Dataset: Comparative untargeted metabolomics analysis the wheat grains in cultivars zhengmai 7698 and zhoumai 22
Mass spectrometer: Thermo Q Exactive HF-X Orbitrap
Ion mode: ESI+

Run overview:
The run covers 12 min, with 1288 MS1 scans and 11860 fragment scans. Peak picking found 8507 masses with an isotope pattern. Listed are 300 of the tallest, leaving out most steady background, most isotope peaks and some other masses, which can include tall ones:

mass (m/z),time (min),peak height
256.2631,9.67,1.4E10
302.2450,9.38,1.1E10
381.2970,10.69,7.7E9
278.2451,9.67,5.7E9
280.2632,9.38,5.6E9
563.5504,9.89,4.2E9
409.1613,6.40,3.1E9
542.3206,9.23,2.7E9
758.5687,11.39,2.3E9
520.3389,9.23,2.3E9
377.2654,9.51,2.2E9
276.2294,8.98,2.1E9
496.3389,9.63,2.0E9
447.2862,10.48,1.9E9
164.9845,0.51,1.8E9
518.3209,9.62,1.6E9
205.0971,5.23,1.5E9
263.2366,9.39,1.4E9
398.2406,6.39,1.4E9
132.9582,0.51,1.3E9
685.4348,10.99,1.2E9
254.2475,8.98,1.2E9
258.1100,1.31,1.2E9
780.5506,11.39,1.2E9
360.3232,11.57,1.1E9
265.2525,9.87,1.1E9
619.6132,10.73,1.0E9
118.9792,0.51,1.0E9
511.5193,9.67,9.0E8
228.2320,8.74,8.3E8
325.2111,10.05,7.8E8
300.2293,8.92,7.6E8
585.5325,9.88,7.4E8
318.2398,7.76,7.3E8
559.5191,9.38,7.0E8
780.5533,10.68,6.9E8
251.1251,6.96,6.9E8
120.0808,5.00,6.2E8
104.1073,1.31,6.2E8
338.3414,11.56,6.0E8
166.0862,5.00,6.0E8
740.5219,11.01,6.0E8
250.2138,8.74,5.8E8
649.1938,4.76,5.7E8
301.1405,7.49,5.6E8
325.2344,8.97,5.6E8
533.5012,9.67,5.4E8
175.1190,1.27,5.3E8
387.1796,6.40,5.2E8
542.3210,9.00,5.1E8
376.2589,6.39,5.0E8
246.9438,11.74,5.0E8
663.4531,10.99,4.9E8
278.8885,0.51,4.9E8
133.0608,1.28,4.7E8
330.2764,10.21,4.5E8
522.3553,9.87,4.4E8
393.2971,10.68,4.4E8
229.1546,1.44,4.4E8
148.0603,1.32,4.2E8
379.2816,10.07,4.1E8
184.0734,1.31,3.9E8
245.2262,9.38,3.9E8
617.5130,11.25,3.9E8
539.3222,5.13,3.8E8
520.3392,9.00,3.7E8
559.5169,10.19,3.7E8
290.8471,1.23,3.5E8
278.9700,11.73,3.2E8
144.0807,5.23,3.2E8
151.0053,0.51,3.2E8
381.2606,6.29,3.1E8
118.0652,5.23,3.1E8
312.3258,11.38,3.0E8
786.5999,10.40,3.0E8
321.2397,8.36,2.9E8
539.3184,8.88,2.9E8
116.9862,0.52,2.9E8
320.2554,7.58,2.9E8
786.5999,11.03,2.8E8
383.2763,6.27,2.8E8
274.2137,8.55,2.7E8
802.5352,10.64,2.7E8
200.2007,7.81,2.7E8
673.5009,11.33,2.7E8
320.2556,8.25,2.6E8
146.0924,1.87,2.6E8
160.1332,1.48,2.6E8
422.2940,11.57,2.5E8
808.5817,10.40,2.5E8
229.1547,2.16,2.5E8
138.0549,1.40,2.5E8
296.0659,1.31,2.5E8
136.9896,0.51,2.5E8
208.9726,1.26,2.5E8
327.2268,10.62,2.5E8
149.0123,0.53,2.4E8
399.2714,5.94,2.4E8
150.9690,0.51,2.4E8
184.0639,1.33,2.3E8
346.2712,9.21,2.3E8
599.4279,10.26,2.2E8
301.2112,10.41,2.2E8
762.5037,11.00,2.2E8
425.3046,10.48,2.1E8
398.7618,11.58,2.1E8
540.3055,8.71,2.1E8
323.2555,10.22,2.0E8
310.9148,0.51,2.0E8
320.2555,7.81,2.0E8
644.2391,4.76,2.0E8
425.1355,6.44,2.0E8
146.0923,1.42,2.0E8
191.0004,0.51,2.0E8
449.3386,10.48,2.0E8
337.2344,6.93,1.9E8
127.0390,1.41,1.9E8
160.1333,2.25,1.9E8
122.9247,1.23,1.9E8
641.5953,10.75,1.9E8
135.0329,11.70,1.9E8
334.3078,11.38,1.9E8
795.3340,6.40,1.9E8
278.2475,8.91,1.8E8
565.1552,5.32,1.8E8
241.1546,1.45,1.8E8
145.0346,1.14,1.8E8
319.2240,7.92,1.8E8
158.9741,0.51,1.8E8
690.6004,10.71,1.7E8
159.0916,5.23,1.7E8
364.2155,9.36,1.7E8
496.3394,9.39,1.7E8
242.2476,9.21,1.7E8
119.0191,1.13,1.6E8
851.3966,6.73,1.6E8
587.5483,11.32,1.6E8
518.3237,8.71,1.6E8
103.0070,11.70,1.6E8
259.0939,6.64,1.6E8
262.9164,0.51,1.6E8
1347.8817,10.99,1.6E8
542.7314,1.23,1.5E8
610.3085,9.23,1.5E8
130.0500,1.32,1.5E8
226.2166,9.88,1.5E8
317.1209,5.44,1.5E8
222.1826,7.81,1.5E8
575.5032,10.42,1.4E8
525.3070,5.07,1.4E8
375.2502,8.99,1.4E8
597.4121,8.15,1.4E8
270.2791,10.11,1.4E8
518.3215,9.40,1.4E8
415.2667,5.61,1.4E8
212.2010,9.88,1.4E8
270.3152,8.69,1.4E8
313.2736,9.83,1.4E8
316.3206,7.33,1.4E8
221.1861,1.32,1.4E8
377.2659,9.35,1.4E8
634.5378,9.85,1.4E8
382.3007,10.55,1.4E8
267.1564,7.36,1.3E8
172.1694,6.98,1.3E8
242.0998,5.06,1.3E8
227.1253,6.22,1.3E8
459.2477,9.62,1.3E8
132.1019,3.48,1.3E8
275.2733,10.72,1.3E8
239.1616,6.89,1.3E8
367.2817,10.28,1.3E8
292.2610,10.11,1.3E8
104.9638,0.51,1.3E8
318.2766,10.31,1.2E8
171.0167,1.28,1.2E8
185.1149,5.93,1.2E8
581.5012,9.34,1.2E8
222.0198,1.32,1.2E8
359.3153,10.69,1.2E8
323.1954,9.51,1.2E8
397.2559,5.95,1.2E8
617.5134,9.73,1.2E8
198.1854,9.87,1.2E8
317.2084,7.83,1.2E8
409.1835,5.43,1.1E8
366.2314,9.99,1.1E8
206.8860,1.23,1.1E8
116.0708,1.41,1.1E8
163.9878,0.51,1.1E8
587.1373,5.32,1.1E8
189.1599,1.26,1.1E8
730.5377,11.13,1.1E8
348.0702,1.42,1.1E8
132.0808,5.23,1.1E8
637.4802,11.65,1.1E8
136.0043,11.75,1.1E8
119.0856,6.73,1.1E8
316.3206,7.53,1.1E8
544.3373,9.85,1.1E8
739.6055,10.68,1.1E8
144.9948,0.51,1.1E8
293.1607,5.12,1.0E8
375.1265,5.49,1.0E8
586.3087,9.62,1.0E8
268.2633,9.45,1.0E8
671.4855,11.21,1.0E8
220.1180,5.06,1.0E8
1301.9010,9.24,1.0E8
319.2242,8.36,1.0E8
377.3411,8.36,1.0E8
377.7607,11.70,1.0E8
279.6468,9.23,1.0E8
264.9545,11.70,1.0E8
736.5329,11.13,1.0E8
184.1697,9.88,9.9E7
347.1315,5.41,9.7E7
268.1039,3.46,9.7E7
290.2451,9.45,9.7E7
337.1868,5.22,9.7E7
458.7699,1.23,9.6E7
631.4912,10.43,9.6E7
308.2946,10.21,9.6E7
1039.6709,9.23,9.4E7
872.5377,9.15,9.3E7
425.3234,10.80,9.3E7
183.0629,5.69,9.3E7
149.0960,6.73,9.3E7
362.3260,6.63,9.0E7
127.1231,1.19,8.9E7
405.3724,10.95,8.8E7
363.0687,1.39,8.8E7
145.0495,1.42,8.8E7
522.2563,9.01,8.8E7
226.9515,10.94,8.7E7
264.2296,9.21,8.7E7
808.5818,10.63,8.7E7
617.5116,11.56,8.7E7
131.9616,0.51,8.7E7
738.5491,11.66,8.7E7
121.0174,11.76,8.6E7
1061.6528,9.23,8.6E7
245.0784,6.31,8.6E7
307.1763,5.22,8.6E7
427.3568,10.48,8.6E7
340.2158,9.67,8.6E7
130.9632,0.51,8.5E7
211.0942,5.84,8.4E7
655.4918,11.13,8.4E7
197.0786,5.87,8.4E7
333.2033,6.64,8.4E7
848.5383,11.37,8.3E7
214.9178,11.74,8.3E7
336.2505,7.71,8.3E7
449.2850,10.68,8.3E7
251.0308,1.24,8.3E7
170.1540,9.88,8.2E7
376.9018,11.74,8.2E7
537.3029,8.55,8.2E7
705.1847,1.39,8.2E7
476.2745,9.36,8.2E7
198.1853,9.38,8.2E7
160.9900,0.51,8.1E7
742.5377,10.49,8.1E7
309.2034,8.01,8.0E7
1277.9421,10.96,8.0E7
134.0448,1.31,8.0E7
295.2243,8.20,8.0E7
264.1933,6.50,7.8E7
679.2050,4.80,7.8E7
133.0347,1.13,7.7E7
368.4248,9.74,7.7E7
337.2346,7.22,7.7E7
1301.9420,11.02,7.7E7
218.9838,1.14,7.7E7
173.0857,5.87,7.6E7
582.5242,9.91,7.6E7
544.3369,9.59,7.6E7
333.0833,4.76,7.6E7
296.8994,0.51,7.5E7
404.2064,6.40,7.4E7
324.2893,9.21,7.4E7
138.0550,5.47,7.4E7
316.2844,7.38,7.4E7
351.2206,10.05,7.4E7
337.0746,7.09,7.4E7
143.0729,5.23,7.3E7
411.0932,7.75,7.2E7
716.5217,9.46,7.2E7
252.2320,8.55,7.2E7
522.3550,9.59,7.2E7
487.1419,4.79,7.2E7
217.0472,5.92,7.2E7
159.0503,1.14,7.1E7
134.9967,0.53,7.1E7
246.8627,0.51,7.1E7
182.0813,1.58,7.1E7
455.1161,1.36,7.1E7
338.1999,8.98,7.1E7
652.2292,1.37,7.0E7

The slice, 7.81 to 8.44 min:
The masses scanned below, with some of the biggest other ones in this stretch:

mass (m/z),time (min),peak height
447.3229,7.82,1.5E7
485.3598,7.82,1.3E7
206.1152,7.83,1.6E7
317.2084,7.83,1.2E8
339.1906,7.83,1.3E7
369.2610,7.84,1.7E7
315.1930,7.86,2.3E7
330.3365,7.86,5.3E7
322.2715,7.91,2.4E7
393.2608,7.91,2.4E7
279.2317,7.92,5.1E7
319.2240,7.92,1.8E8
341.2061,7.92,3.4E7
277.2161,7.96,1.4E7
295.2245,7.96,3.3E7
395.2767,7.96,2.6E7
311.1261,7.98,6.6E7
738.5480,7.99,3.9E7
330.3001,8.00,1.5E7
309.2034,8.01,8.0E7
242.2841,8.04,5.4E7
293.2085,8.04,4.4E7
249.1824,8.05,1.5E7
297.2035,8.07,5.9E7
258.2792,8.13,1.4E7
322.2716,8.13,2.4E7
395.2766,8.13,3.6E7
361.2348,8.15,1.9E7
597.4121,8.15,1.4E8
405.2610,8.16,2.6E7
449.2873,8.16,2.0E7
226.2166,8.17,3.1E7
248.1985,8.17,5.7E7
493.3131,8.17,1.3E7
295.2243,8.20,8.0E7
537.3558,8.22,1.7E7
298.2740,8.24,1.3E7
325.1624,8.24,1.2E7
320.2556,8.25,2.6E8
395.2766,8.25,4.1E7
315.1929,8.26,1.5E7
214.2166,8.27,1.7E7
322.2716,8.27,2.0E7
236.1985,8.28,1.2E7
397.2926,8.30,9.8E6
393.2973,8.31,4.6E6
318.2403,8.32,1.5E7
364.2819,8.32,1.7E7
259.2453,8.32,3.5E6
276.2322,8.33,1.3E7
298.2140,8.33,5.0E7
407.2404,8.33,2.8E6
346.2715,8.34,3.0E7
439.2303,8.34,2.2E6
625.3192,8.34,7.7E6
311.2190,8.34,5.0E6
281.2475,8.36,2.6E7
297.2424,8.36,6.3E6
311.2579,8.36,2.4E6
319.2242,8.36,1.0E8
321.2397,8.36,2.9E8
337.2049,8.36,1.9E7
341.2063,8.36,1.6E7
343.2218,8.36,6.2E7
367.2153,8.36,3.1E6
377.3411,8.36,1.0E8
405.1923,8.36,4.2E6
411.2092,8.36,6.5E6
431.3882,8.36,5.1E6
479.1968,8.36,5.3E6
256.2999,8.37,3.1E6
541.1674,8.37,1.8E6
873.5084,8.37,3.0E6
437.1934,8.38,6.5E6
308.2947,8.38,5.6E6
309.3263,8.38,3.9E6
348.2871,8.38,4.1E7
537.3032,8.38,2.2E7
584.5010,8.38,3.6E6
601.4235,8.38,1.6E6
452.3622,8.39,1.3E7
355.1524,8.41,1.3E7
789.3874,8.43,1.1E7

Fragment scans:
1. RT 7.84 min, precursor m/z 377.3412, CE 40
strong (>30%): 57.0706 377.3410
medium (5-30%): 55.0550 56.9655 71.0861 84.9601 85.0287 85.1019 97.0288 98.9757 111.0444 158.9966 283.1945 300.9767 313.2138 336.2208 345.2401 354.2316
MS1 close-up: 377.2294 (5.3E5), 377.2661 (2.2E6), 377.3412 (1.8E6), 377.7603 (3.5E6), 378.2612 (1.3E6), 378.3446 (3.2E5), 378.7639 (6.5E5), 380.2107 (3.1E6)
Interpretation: Tentative composition C25H45O2+. This scan alone may not settle the call. The spectrum may be mixed.

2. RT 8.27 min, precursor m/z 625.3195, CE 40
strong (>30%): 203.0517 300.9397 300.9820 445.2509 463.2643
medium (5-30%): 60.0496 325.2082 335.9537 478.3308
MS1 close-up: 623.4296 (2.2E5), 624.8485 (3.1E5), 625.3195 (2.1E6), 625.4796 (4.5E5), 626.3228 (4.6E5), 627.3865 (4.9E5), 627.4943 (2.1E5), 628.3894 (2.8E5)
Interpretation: The ion is C30H50NaO12+. This scan alone may not settle the call.

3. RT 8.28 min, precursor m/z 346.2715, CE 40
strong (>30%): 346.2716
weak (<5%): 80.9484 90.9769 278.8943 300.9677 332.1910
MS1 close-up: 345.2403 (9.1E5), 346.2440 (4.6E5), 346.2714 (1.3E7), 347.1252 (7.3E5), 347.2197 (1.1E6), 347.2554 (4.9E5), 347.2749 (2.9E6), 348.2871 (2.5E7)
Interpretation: The ion is C20H37NNaO2+. Another ion of the same compound would help confirm this.

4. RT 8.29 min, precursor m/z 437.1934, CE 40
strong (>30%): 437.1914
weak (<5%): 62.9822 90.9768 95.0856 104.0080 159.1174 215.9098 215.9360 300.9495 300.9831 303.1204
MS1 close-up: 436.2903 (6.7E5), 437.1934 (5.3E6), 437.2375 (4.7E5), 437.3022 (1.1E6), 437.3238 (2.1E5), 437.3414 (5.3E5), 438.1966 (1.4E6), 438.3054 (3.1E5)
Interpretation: Small ions: 159.1174 C12H15+, 95.0856 C7H11+. No confident formula. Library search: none.

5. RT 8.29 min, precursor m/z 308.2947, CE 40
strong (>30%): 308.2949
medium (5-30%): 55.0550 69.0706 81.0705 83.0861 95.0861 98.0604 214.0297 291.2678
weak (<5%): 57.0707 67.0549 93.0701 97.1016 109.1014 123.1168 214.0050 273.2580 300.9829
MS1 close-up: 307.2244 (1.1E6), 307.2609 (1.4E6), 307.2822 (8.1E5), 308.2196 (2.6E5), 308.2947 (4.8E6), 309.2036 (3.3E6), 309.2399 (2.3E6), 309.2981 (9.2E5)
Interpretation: The ion is C20H38NO+.
Assigned peaks: 308.2949 C20H38NO+ precursor; 291.2678 C20H35O+ loss of NH3; 273.2580 C20H33+ loss of H2O + NH3; 123.1168 C9H15+; 109.1014 C8H13+; 98.0604 C5H8NO+; 97.1016 C7H13+; 95.0861 C7H11+; 93.0701 C7H9+; 83.0861 C6H11+; 81.0705 C6H9+; 69.0706 C5H9+; 67.0549 C5H7+; 57.0707 C4H9+; 55.0550 C4H7+

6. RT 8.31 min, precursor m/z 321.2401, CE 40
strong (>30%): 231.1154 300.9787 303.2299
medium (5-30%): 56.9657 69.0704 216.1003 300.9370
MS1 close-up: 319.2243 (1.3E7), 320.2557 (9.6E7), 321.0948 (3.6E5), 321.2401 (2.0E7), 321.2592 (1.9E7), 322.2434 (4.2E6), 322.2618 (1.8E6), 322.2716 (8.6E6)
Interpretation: The ion is C18H34NaO3+. Another ion of the same compound would help confirm this.

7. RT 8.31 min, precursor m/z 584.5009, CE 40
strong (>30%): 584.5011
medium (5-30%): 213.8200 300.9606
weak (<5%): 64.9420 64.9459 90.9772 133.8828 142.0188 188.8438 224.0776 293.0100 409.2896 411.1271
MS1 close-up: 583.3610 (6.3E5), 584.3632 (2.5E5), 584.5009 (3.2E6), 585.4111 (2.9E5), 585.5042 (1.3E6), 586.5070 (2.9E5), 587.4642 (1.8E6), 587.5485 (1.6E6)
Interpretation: Reads as inorganic or metal-containing ion.

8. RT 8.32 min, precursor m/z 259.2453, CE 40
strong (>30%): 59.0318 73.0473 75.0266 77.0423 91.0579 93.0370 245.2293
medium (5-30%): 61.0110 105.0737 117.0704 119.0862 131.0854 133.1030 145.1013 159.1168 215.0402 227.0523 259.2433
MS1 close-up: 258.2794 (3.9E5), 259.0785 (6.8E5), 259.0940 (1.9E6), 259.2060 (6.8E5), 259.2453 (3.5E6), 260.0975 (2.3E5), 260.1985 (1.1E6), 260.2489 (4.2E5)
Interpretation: No confident formula. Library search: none. The spectrum may be mixed.

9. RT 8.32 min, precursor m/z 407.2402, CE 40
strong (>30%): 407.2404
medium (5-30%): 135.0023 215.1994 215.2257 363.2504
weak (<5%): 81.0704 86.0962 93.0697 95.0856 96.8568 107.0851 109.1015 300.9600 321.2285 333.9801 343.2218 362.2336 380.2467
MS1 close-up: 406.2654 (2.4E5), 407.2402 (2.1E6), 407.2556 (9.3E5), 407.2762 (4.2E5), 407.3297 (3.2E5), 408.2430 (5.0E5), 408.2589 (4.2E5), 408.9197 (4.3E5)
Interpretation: Neutral losses: CO2 to 363.2504. Small ions: 109.1015 C8H13+, 107.0851 C8H11+, 95.0856 C7H11+, 93.0697 C7H9+, 86.0962 C5H12N+, 81.0704 C6H9+. No confident formula. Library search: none.

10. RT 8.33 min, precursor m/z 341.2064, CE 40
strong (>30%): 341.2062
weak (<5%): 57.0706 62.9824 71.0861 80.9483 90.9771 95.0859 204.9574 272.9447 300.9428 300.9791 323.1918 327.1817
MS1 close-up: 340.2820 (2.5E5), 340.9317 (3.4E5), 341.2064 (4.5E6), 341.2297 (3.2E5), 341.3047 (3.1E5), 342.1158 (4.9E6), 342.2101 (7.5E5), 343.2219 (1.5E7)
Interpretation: Small ions: 95.0859 C7H11+, 71.0861 C5H11+, 57.0706 C4H9+. No confident formula. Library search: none.

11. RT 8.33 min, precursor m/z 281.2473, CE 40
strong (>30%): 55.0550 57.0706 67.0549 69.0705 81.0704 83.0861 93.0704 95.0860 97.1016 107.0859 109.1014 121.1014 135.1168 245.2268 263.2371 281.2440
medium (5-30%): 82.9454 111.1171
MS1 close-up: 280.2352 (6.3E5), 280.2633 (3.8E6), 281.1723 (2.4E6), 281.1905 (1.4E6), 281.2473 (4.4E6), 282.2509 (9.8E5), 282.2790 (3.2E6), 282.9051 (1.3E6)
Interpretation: [M+H]+ of C18H32O2. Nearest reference: FA 18:2; the fit is partial. Double-bond position and branching are not determined. Belongs to fatty acid.
Assigned peaks: 263.2371 C18H31O+ loss of H2O; 245.2268 C18H29+ loss of 2 H2O; 135.1168 C10H15+; 121.1014 C9H13+; 111.1171 C8H15+; 109.1014 C8H13+; 107.0859 C8H11+; 97.1016 C7H13+; 95.0860 C7H11+; 93.0704 C7H9+; 83.0861 C6H11+; 81.0704 C6H9+; 69.0705 C5H9+; 67.0549 C5H7+; 57.0706 C4H9+; 55.0550 C4H7+

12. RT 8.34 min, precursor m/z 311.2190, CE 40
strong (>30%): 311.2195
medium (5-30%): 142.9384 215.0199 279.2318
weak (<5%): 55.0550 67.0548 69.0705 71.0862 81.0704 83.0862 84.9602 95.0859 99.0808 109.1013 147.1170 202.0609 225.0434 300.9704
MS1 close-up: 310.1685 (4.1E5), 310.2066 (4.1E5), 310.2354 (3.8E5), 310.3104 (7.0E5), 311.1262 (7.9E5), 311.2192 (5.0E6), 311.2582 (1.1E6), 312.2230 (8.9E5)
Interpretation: Tentative composition C16H32NaO4+. This scan alone may not settle the call.

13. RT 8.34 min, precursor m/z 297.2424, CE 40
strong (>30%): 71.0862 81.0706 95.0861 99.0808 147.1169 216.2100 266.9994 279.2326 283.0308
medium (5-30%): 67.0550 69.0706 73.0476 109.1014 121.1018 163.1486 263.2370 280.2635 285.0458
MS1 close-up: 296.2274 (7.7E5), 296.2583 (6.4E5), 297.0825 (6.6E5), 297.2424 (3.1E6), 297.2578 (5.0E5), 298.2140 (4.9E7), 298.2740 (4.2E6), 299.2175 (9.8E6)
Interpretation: The ion is C18H33O3+. This scan alone may not settle the call.
Assigned peaks: 279.2326 C18H31O2+ loss of H2O; 163.1486 C12H19+; 147.1169 C11H15+; 121.1018 C9H13+; 109.1014 C8H13+; 99.0808 C6H11O+; 95.0861 C7H11+; 81.0706 C6H9+; 71.0862 C5H11+; 69.0706 C5H9+; 67.0550 C5H7+

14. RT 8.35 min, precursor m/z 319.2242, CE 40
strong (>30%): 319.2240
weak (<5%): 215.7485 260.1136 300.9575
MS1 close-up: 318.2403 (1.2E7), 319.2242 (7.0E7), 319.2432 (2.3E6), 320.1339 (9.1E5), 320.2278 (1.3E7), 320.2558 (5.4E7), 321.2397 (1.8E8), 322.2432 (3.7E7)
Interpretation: The ion is C18H32NaO3+. Another ion of the same compound would help confirm this.

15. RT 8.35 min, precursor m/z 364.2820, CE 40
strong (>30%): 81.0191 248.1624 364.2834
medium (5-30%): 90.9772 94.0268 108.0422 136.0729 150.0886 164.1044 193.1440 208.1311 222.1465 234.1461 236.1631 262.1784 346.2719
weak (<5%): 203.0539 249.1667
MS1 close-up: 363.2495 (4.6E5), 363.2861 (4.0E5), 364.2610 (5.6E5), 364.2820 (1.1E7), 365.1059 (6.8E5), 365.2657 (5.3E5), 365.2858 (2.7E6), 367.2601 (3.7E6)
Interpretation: Neutral losses: H2O to 346.2719. Ranked ion formulas (unconfirmed): C20H39NNaO3+ 0.16. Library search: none.

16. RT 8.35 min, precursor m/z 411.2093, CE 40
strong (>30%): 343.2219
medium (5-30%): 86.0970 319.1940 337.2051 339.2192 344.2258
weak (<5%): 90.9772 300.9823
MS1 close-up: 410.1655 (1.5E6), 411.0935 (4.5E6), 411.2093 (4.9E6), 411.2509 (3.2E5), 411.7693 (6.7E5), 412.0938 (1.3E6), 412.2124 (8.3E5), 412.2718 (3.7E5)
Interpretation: Small ions: 86.0970 C5H12N+. Ranked ion formulas (unconfirmed): C24H31N2O2S+ 0.30. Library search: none. The spectrum may be mixed.

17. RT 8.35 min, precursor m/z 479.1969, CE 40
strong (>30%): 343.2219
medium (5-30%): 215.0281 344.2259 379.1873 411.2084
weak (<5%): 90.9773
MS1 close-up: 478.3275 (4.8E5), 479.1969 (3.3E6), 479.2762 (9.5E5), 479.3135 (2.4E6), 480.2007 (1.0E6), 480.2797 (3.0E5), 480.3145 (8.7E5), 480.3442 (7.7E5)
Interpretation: No confident formula. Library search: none. The spectrum may be mixed.

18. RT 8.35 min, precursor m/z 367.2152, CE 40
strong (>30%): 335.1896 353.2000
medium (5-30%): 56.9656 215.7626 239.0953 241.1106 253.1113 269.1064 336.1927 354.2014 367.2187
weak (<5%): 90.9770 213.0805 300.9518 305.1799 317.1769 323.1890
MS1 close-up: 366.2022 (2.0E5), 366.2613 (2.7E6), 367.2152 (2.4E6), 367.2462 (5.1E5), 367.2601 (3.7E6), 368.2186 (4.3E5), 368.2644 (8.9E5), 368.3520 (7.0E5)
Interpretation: Neutral losses: CH4O to 335.1896. Ranked ion formulas (unconfirmed): C17H35O6S+ 0.46. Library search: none. The spectrum may be mixed.

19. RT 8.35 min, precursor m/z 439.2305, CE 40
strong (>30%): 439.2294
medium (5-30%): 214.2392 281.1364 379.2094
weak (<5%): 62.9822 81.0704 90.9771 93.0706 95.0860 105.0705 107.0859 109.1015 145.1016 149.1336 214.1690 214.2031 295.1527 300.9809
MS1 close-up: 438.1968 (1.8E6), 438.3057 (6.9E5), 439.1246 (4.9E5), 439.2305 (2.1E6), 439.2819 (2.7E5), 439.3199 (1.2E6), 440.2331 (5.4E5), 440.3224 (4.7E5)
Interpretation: Neutral losses: C2H4O2 to 379.2094. Small ions: 149.1336 C11H17+, 145.1016 C11H13+, 109.1015 C8H13+, 107.0859 C8H11+, 105.0705 C8H9+, 95.0860 C7H11+, 93.0706 C7H9+, 81.0704 C6H9+. No confident formula. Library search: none. The spectrum may be mixed.

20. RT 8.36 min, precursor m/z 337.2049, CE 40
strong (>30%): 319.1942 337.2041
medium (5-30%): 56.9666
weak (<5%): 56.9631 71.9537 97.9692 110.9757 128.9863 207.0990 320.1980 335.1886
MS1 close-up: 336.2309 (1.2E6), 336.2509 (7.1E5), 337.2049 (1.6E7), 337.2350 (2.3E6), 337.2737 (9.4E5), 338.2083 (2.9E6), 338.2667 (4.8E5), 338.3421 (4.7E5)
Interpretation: Neutral losses: H2O to 319.1942. Ranked ion formulas (unconfirmed): C16H33O5S+ 0.31. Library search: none.

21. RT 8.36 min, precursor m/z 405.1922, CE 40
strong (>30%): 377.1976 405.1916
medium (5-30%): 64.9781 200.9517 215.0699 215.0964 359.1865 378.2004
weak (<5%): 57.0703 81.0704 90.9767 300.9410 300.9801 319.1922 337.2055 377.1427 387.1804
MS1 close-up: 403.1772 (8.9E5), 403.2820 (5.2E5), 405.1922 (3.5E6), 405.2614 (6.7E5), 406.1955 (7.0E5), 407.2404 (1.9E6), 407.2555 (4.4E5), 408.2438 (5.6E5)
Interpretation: Neutral losses: CO to 377.1976, CH2O2 to 359.1865. No confident formula. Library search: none.

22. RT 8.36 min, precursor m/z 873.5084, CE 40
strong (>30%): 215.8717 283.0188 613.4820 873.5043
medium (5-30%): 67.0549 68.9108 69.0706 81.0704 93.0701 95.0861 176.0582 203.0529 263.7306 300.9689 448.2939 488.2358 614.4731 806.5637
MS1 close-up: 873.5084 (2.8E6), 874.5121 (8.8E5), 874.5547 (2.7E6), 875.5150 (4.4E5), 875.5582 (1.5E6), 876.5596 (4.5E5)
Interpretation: Small ions: 95.0861 C7H11+, 93.0701 C7H9+, 81.0704 C6H9+, 69.0706 C5H9+, 67.0549 C5H7+. No confident formula. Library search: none.

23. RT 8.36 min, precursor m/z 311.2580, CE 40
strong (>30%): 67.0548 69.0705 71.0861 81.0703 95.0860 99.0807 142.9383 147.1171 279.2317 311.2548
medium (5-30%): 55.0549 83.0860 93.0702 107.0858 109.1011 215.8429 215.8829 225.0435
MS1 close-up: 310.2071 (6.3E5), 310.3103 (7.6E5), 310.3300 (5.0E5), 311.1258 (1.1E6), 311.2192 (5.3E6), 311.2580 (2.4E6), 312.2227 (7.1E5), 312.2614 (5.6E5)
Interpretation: The ion is C19H35O3+.
Assigned peaks: 279.2317 C18H31O2+ loss of CH4O; 147.1171 C11H15+; 109.1011 C8H13+; 107.0858 C8H11+; 99.0807 C6H11O+; 95.0860 C7H11+; 93.0702 C7H9+; 83.0860 C6H11+; 81.0703 C6H9+; 71.0861 C5H11+; 69.0705 C5H9+; 67.0548 C5H7+; 55.0549 C4H7+

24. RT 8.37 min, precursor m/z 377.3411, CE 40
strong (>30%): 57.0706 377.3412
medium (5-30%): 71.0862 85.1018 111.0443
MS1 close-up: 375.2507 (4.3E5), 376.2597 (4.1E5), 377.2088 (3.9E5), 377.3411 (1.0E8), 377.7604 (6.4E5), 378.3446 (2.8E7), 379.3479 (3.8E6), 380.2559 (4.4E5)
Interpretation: The ion is C25H45O2+. Class: Phenols.
Assigned peaks: 377.3412 C25H45O2+ precursor; 111.0443 C6H7O2+; 85.1018 C6H13+; 71.0862 C5H11+; 57.0706 C4H9+

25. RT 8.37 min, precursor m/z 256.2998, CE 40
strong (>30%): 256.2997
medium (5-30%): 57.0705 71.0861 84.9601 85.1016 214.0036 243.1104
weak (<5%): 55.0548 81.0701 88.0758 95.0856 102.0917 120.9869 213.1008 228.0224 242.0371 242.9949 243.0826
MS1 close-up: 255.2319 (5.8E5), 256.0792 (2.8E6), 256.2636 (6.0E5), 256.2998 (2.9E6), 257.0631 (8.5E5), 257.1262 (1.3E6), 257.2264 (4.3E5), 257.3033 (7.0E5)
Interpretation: Tentative composition C17H38N+. The spectrum may be mixed.

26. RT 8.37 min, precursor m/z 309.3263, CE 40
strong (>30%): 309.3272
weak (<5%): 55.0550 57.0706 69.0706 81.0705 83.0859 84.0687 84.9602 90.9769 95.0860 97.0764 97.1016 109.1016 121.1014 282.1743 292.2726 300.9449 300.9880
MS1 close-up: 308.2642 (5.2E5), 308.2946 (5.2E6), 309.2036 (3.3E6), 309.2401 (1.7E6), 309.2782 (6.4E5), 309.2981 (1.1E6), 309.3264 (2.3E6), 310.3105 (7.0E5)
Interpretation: Ion C20H41N2+, likely [M+H]+ of C20H40N2; structure open. The spectrum may be mixed.
Assigned peaks: 309.3272 C20H41N2+ precursor; 121.1014 C9H13+; 109.1016 C8H13+; 97.1016 C7H13+; 97.0764 C5H9N2+; 95.0860 C7H11+; 83.0859 C6H11+; 81.0705 C6H9+; 69.0706 C5H9+; 57.0706 C4H9+; 55.0550 C4H7+
Ranked candidates for C20H40N2 [M+H]+: 0.28 2-heptadecyl-4,5-dihydro-1H-imidazole, CCCCCCCCCCCCCCCCCC1=NCCN1; 0.08 2-(15-methylhexadecyl)-4,5-dihydro-1H-imidazole, CC(C)CCCCCCCCCCCCCCC1=NCCN1; 0.64 something else

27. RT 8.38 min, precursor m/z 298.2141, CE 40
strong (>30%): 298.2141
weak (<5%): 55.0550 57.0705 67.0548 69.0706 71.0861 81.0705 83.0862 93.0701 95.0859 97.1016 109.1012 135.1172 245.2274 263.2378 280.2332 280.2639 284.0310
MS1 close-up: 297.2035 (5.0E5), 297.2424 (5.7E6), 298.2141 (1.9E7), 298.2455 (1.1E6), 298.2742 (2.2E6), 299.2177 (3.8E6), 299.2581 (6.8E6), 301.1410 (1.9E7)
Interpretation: Ion C18H29NNaO+, likely [M+Na]+ of C18H29NO; structure open. Another ion of the same compound would help confirm this.
Assigned peaks: 298.2141 C18H29NNaO+ precursor; 245.2274 C18H29+ loss of NNaO; 135.1172 C10H15+; 109.1012 C8H13+; 97.1016 C7H13+; 95.0859 C7H11+; 93.0701 C7H9+; 83.0862 C6H11+; 81.0705 C6H9+; 71.0861 C5H11+; 69.0706 C5H9+; 67.0548 C5H7+; 57.0705 C4H9+; 55.0550 C4H7+

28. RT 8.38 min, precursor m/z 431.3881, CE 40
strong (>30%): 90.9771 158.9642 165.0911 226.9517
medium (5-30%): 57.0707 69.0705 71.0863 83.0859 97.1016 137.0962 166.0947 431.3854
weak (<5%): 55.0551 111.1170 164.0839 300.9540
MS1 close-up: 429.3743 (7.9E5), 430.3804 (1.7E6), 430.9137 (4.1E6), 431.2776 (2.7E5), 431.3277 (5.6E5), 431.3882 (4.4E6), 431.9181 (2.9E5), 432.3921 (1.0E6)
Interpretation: Likely alpha-Tocopherol, Cc1c(C)c2c(c(C)c1O)CCC(C)(CCCC(C)CCCC(C)CCCC(C)C)O2 or a close isomer (C29H50O2, [M+H]+). Much of the strong signal is not assigned to this ion. The spectrum may be mixed.

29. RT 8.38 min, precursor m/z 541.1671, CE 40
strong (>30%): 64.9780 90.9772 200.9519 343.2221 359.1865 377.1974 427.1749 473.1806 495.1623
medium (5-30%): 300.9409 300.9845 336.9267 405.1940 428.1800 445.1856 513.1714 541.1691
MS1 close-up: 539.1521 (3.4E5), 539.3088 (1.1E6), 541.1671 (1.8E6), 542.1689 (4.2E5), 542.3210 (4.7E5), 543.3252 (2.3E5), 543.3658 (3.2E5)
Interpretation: Neutral losses: CH2O2 to 495.1623. Ranked ion formulas (unconfirmed): C24H33N2O8S2+ 0.28. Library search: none.

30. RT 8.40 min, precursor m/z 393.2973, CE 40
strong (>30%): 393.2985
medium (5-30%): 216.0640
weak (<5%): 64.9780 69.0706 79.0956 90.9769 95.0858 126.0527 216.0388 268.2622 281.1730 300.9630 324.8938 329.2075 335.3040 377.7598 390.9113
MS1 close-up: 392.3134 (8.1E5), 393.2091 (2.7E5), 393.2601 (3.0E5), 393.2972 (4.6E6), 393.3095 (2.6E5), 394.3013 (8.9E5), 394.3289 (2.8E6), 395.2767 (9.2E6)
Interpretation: Small ions: 95.0858 C7H11+, 69.0706 C5H9+. No confident formula. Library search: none.

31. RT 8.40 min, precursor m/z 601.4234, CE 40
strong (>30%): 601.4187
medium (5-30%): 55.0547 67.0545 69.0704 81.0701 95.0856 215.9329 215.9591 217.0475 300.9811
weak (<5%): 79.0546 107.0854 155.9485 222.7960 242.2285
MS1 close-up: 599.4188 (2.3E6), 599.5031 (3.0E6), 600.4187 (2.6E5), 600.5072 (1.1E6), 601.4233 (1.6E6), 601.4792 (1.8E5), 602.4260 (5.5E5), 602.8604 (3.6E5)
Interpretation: Small ions: 107.0854 C8H11+, 95.0856 C7H11+, 81.0701 C6H9+, 79.0546 C6H7+, 69.0704 C5H9+, 67.0545 C5H7+, 55.0547 C4H7+. No confident formula. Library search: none.

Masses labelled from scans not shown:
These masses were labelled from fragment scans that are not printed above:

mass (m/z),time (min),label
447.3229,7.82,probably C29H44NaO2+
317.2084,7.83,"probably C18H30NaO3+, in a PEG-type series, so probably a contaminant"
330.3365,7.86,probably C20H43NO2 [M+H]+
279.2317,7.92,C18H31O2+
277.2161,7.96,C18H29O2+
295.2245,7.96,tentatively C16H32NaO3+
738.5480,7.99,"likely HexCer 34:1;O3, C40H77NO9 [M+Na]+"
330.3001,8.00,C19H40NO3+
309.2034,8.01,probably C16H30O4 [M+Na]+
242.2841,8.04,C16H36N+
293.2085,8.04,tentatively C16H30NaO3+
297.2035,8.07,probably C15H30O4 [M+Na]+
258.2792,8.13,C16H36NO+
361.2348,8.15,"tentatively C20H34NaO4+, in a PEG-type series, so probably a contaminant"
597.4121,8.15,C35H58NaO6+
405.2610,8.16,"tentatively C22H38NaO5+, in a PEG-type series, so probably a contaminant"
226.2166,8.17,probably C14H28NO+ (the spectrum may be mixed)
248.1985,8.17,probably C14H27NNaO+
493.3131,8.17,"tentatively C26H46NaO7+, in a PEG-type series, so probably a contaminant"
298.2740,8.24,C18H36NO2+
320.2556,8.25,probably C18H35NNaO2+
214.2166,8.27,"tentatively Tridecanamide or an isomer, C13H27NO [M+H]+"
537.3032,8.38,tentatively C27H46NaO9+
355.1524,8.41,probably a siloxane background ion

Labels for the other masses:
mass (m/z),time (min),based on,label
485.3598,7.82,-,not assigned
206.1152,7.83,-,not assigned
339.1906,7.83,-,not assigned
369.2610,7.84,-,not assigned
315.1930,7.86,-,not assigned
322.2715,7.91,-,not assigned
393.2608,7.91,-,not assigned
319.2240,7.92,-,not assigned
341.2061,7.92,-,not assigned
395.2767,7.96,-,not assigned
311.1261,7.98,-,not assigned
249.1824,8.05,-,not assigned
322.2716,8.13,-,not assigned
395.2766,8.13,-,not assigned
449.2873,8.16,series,"probably an ethoxylated polymer, one of a series with steps of C2H4O"
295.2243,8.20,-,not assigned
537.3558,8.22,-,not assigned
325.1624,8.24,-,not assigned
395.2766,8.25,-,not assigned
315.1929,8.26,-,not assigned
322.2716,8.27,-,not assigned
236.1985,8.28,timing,probably [M+Na]+ of the molecule that gives 214.2166 (tentatively Tridecanamide or an isomer)
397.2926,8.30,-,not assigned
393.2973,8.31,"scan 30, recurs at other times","not assigned (perhaps background, or a peak's tail)"
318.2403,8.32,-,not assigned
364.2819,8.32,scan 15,not assigned
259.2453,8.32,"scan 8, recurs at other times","not assigned (perhaps background, or a peak's tail)"
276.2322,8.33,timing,probably [M+H]+ of the molecule that gives 298.2140 (C18H29NO)
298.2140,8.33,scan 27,probably C18H29NO [M+Na]+
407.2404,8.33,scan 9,not assigned
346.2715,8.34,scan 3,probably C20H37NNaO2+
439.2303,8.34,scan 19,not assigned
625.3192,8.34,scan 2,probably C30H50NaO12+
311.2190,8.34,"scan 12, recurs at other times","tentatively C16H32NaO4+ (perhaps background, or a peak's tail)"
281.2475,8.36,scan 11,"tentatively FA 18:2 or an isomer, C18H32O2 [M+H]+"
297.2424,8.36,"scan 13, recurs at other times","probably C18H33O3+ (perhaps background, or a peak's tail)"
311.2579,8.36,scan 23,C19H35O3+
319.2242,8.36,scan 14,probably C18H32NaO3+
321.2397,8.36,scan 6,probably C18H34NaO3+
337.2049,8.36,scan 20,not assigned
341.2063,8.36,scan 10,not assigned
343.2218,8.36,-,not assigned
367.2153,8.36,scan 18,not assigned
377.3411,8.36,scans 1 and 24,tentatively C25H45O2+ (the spectrum may be mixed)
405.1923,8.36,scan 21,not assigned
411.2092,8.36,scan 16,not assigned
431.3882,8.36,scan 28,"likely alpha-Tocopherol or an isomer, C29H50O2 [M+H]+ (the spectrum may be mixed)"
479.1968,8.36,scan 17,not assigned
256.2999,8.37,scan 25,tentatively C17H38N+ (the spectrum may be mixed)
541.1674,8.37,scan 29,not assigned
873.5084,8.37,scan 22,not assigned
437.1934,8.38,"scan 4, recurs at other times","not assigned (perhaps background, or a peak's tail)"
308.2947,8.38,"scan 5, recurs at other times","C20H38NO+ (perhaps background, or a peak's tail)"
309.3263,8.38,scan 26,probably C20H40N2 [M+H]+ (the spectrum may be mixed)
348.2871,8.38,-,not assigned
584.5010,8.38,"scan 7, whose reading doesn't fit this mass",not assigned
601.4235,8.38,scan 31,not assigned
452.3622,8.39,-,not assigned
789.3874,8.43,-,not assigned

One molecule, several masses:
- At 8.27 min, 2 masses probably come from one molecule, tentatively Tridecanamide or an isomer (C13H27NO): 214.2166 [M+H]+ and 236.1985 [M+Na]+.
- At 8.33 min, 2 masses probably come from one molecule, C18H29NO: 298.2140 [M+Na]+ and 276.2322 [M+H]+.